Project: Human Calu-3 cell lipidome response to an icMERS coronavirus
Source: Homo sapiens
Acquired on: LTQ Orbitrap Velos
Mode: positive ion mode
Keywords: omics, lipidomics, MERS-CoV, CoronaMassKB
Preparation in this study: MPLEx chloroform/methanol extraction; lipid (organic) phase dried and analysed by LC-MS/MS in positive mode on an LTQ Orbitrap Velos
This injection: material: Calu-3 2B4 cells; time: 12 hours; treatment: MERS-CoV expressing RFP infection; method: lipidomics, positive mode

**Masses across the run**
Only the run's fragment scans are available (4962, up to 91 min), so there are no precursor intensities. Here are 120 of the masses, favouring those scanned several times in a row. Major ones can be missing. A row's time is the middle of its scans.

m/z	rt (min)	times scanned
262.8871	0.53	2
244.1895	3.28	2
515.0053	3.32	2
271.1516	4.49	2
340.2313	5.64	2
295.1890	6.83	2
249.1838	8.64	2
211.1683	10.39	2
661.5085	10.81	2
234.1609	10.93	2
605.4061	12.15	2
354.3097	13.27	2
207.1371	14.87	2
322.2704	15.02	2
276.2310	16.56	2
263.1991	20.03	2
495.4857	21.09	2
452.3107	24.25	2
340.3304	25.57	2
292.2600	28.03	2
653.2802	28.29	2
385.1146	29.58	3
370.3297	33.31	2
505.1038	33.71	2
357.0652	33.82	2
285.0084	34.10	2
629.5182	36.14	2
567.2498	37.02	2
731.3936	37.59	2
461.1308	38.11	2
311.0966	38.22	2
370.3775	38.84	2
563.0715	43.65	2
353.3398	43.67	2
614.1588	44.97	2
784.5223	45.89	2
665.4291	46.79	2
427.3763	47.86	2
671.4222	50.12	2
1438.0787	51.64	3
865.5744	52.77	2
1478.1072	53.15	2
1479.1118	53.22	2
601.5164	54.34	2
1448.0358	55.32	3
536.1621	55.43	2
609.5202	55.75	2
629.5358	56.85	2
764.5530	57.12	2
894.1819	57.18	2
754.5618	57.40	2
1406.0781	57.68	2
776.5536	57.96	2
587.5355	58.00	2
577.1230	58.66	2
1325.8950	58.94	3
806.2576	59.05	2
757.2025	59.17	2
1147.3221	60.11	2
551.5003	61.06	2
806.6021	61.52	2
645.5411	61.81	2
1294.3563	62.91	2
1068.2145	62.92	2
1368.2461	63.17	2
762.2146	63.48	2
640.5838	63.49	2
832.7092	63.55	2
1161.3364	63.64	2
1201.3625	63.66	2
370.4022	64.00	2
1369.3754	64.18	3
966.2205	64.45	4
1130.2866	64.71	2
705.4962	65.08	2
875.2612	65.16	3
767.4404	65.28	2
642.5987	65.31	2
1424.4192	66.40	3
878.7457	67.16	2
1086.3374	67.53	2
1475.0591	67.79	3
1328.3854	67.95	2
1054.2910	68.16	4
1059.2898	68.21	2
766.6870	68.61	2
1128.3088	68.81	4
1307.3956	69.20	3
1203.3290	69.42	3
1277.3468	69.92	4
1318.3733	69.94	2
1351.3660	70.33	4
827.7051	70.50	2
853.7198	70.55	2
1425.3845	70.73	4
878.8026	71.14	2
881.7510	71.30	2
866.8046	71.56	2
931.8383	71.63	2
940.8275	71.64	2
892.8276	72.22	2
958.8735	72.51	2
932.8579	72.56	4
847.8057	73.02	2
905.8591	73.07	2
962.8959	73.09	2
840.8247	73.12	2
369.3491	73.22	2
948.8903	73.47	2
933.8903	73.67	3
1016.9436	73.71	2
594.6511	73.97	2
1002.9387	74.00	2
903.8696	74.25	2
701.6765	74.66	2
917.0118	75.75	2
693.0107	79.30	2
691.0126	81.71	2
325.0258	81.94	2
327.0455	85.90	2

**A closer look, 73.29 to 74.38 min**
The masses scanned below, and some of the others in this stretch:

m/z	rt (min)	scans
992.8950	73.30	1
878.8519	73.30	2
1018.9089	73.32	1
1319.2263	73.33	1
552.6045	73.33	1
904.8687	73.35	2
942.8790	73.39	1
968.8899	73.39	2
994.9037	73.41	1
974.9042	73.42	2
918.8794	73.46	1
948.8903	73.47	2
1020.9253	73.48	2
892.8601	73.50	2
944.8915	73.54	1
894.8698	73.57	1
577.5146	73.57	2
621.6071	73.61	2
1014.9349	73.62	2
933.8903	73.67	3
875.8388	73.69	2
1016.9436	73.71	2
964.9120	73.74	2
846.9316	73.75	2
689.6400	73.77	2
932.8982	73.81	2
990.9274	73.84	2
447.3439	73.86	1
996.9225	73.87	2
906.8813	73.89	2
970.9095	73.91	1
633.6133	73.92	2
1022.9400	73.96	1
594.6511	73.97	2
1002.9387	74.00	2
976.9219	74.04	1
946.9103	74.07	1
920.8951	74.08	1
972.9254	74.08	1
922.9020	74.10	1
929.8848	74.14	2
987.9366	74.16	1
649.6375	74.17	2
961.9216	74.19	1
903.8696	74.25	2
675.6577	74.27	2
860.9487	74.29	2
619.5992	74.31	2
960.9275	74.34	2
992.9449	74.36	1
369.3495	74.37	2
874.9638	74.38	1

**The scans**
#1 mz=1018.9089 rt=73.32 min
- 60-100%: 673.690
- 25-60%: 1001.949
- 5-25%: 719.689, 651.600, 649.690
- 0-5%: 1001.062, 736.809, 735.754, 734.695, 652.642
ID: Best ion formula, uncertain: C67H120NO5+. This scan alone may not settle the call.

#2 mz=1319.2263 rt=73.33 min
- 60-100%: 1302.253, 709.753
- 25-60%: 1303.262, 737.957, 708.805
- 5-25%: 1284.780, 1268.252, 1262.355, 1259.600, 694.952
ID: Best ion formula, uncertain: C90H160NO4+. This ion alone may not settle the call. Much of the strong signal is not assigned to this ion.

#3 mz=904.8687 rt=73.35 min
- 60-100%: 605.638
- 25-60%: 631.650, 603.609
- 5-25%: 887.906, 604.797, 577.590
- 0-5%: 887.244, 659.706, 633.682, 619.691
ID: Best ion formula, uncertain: C58H114NO5+. This scan alone may not settle the call.

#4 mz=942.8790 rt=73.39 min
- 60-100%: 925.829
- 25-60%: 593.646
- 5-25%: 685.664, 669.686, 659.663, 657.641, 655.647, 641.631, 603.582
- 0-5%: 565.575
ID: Best ion formula, uncertain: C61H116NO5+. This scan alone may not settle the call. Much of the strong signal is not assigned to this ion.

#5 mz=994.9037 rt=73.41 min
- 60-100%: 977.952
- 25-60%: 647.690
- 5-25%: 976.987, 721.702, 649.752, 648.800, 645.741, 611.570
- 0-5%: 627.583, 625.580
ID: Best ion formula, uncertain: C65H118NO5+. The selected precursor is its M+2 isotope peak.

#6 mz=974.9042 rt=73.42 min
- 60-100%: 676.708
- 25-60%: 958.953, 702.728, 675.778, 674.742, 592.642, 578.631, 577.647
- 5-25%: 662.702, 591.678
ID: Best ion formula, uncertain: C62H120NO6+.

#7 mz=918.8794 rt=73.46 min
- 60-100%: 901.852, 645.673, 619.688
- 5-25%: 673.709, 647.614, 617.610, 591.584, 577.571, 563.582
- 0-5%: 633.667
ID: Best ion formula, uncertain: C59H116NO5+. This scan alone may not settle the call.

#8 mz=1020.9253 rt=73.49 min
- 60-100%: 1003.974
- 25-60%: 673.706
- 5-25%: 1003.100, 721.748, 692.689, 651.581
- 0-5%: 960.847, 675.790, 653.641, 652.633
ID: Best ion formula, uncertain: C67H122NO5+. This scan alone may not settle the call.

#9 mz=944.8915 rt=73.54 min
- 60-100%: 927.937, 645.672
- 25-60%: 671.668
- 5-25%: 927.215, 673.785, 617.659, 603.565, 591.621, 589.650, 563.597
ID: Best ion formula, uncertain: C61H118NO5+. This scan alone may not settle the call.

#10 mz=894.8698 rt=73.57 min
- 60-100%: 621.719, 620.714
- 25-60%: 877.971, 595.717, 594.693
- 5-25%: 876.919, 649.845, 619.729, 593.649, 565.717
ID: Best ion formula, uncertain: C57H114NO5+. The selected precursor is its M+2 isotope peak.

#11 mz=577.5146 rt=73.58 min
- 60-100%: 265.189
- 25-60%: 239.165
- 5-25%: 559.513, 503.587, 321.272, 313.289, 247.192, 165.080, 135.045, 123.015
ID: Composition C37H69O4+; not identified further. This scan alone may not settle the call.

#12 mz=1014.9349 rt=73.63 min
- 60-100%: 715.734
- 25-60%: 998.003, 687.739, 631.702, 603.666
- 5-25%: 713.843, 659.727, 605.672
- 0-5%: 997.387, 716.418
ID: Composition C65H124NO6+; not identified further. Likely class: Glycerolipids. This scan alone may not settle the call.
Fragment ions: 715.734: C49H95O2+; 687.739: C48H95O+

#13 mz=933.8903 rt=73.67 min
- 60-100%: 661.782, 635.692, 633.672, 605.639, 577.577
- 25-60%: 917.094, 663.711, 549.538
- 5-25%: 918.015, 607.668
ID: Best ion formula, uncertain: C59H117N2O5+. This scan alone may not settle the call.

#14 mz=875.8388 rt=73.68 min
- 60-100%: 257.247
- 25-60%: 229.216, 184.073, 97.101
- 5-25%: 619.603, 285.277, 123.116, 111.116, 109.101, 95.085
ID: By mass alone: 123.116 C9H15+, 111.116 C8H15+, 109.101 C8H13+, 97.101 C7H13+, 95.085 C7H11+. Formula: undetermined. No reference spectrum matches.

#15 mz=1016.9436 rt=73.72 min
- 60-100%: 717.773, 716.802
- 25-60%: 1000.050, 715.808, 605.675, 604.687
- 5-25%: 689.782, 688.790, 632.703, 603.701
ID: Best ion formula, uncertain: C65H124NO6+. The selected precursor is its M+2 isotope peak.

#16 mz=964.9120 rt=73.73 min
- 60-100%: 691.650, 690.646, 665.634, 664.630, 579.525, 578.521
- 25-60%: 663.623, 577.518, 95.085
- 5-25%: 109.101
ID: By mass alone: 109.101 C8H13+, 95.085 C7H11+. Formula: undetermined. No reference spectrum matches.

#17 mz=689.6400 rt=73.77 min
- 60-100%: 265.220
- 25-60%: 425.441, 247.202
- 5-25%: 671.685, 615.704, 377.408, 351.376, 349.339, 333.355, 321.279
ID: Best ion formula, uncertain: C45H85O4+. This scan alone may not settle the call.

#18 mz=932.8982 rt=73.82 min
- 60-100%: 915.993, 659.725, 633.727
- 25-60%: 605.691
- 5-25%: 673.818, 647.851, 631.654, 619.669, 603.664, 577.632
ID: Composition C60H118NO5+; not identified further. This scan alone may not settle the call.

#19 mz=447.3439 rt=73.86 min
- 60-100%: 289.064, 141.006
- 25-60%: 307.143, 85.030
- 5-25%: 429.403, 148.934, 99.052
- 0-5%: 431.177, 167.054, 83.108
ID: Best ion formula, uncertain: C28H47O4+. This scan alone may not settle the call. Much of the strong signal is not assigned to this ion.

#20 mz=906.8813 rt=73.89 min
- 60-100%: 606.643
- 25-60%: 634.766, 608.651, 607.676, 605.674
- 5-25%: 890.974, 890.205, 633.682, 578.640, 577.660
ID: Best ion formula, uncertain: C58H116NO5+. This scan alone may not settle the call.

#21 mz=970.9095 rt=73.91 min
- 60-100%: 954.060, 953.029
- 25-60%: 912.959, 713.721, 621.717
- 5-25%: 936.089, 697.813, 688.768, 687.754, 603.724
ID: Best ion formula, uncertain: C63H120NO5+. This scan alone may not settle the call.

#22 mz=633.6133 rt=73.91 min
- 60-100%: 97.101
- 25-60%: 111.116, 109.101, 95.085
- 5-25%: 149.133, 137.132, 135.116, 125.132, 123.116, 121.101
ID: Candidate ion formulas, none certain: C42H81O3+, score 0.60. If right, neutral C42H80O3, [M+H]+. Assuming C42H81O3+: fragments: 149.133 C11H17+, 137.132 C10H17+, 135.116 C10H15+, 125.132 C9H17+, 123.116 C9H15+, 121.101 C9H13+, 111.116 C8H15+, 109.101 C8H13+, 97.101 C7H13+, 95.085 C7H11+. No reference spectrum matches.

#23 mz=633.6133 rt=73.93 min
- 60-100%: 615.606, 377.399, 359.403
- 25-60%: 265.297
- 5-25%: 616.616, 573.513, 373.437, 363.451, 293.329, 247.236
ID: Losses from the precursor: H2O to 615.606. Formula: undetermined. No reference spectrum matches.

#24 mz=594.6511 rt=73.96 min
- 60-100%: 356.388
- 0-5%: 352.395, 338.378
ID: Best ion formula, uncertain: C40H84NO+. This scan alone may not settle the call.
Fragment ions: 356.388: C23H50NO+; 338.378: C23H48N+

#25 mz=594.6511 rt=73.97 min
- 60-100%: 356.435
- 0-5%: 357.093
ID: Composition C40H84NO+; not identified further. This scan alone may not settle the call.

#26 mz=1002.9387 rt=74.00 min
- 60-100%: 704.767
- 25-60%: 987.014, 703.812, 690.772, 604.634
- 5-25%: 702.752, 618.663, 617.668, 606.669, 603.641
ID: Best ion formula, uncertain: C64H124NO6+.

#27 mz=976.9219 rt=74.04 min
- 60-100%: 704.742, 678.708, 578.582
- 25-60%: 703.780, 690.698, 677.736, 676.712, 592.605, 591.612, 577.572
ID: Best ion formula, uncertain: C62H122NO6+.

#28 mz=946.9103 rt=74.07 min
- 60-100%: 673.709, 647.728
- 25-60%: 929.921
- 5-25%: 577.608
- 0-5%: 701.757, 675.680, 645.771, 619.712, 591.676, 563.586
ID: Best ion formula, uncertain: C61H120NO5+. This scan alone may not settle the call.
Fragment ions: 619.712: C44H91+

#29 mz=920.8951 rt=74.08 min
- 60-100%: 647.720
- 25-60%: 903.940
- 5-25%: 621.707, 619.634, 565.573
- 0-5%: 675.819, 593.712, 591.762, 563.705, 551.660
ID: Best ion formula, uncertain: C59H118NO5+. This scan alone may not settle the call.

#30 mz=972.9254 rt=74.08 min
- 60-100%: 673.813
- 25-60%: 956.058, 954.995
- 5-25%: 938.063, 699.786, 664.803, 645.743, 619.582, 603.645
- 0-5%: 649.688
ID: Best ion formula, uncertain: C63H122NO5+. This scan alone may not settle the call.

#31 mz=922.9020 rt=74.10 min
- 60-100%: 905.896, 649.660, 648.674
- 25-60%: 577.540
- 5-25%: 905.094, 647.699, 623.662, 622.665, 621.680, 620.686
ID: Best ion formula, uncertain: C59H118NO5+. The selected precursor is its M+2 isotope peak.

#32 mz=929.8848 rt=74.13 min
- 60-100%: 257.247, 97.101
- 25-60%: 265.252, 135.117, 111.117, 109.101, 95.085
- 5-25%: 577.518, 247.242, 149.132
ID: C61H117O5+; most likely C61H116O5 as [M+H]+. No structure assigned.
Fragment ions: 577.518: C37H69O4+; 265.252: C18H33O+; 257.247: C16H33O2+; 247.242: C18H31+; 149.132: C11H17+; 135.117: C10H15+; 111.117: C8H15+; 109.101: C8H13+; 97.101: C7H13+; 95.085: C7H11+

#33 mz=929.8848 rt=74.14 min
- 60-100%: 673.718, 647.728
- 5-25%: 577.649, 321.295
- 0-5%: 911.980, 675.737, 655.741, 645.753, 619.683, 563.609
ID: Best ion formula, uncertain: C61H117O5+. This scan alone may not settle the call.

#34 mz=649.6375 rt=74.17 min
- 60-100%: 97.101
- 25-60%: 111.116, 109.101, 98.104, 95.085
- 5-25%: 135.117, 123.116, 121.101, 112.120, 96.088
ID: By mass alone: 135.117 C10H15+, 123.116 C9H15+, 121.101 C9H13+, 111.116 C8H15+, 109.101 C8H13+, 97.101 C7H13+, 95.085 C7H11+. Formula: undetermined. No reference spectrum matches.

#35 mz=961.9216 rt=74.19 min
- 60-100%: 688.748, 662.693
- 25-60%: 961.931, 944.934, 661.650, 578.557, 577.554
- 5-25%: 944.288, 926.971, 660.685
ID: Best ion formula, uncertain: C61H121N2O5+. This ion alone may not settle the call.

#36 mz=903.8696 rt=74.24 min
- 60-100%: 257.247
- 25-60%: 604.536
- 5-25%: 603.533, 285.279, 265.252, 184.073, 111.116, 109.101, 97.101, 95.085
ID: Best ion formula, uncertain: C59H115O5+.
Fragment ions: 285.279: C18H37O2+; 265.252: C18H33O+; 257.247: C16H33O2+; 111.116: C8H15+; 109.101: C8H13+; 97.101: C7H13+; 95.085: C7H11+

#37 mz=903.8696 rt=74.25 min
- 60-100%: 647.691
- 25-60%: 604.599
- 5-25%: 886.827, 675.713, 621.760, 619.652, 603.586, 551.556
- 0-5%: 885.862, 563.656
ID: Best ion formula, uncertain: C59H115O5+. This scan alone may not settle the call.

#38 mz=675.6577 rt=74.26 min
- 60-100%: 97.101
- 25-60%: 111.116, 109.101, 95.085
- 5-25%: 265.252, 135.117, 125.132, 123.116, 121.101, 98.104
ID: By mass alone: 135.117 C10H15+, 125.132 C9H17+, 123.116 C9H15+, 121.101 C9H13+, 111.116 C8H15+, 109.101 C8H13+, 97.101 C7H13+, 95.085 C7H11+. Formula: undetermined. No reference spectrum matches.

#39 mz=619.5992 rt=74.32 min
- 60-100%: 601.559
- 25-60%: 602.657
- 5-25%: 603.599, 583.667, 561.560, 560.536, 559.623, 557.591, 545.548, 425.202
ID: Likely inorganic or metal-containing ion.

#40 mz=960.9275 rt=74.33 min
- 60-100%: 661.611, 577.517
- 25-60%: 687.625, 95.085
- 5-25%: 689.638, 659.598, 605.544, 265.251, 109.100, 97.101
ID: C62H122NO5+; most likely C62H118O5 as [M+NH4]+. No structure assigned.
Fragment ions: 661.611: C43H81O4+; 577.517: C37H69O4+; 109.100: C8H13+; 97.101: C7H13+; 95.085: C7H11+

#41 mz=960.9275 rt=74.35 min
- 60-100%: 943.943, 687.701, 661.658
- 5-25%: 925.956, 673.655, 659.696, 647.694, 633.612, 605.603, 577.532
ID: Best ion formula, uncertain: C62H122NO5+.

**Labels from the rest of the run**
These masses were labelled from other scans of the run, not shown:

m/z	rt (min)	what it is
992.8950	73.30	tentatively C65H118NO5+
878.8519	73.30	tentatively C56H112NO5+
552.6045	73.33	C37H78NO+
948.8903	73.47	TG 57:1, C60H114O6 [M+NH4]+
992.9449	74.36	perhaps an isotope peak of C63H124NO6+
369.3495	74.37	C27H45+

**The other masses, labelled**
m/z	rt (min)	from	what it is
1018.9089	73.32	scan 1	tentatively C67H120NO5+
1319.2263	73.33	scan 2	tentatively C90H160NO4+ (the spectrum may be mixed)
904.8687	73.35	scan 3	tentatively C58H114NO5+
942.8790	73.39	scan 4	tentatively C61H116NO5+ (the spectrum may be mixed)
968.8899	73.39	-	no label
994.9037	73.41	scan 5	perhaps an isotope peak of C65H118NO5+
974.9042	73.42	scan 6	tentatively C62H120NO6+
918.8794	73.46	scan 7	tentatively C59H116NO5+
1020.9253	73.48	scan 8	tentatively C67H122NO5+
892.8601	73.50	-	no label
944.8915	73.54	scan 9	tentatively C61H118NO5+
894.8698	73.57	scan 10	perhaps an isotope peak of C57H114NO5+
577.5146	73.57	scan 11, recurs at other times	probably C37H69O4+ (perhaps background, or a peak's tail)
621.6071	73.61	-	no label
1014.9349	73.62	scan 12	probably C65H124NO6+
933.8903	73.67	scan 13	tentatively C59H117N2O5+
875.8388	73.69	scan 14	no label
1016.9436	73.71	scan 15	perhaps an isotope peak of C65H124NO6+
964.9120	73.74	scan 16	no label
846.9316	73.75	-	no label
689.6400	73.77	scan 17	tentatively C45H85O4+
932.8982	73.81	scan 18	probably C60H118NO5+
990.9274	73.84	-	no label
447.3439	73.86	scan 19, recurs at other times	tentatively C28H47O4+ (the spectrum may be mixed) (perhaps background, or a peak's tail)
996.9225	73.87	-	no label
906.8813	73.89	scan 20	tentatively C58H116NO5+
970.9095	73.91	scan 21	tentatively C63H120NO5+
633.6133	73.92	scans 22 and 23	no label
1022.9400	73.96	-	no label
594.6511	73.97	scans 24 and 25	tentatively C40H84NO+
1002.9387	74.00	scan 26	tentatively C64H124NO6+
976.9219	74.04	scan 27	tentatively C62H122NO6+
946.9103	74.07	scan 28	tentatively C61H120NO5+
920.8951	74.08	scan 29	tentatively C59H118NO5+
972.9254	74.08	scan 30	tentatively C63H122NO5+
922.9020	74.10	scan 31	perhaps an isotope peak of C59H118NO5+
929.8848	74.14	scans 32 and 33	probably C61H116O5 [M+H]+
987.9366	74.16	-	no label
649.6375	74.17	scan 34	no label
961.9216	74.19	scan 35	tentatively C61H121N2O5+
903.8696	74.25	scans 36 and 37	tentatively C59H115O5+
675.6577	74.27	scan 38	no label
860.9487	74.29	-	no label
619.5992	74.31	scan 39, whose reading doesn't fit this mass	no label
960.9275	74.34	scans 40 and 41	probably C62H118O5 [M+NH4]+
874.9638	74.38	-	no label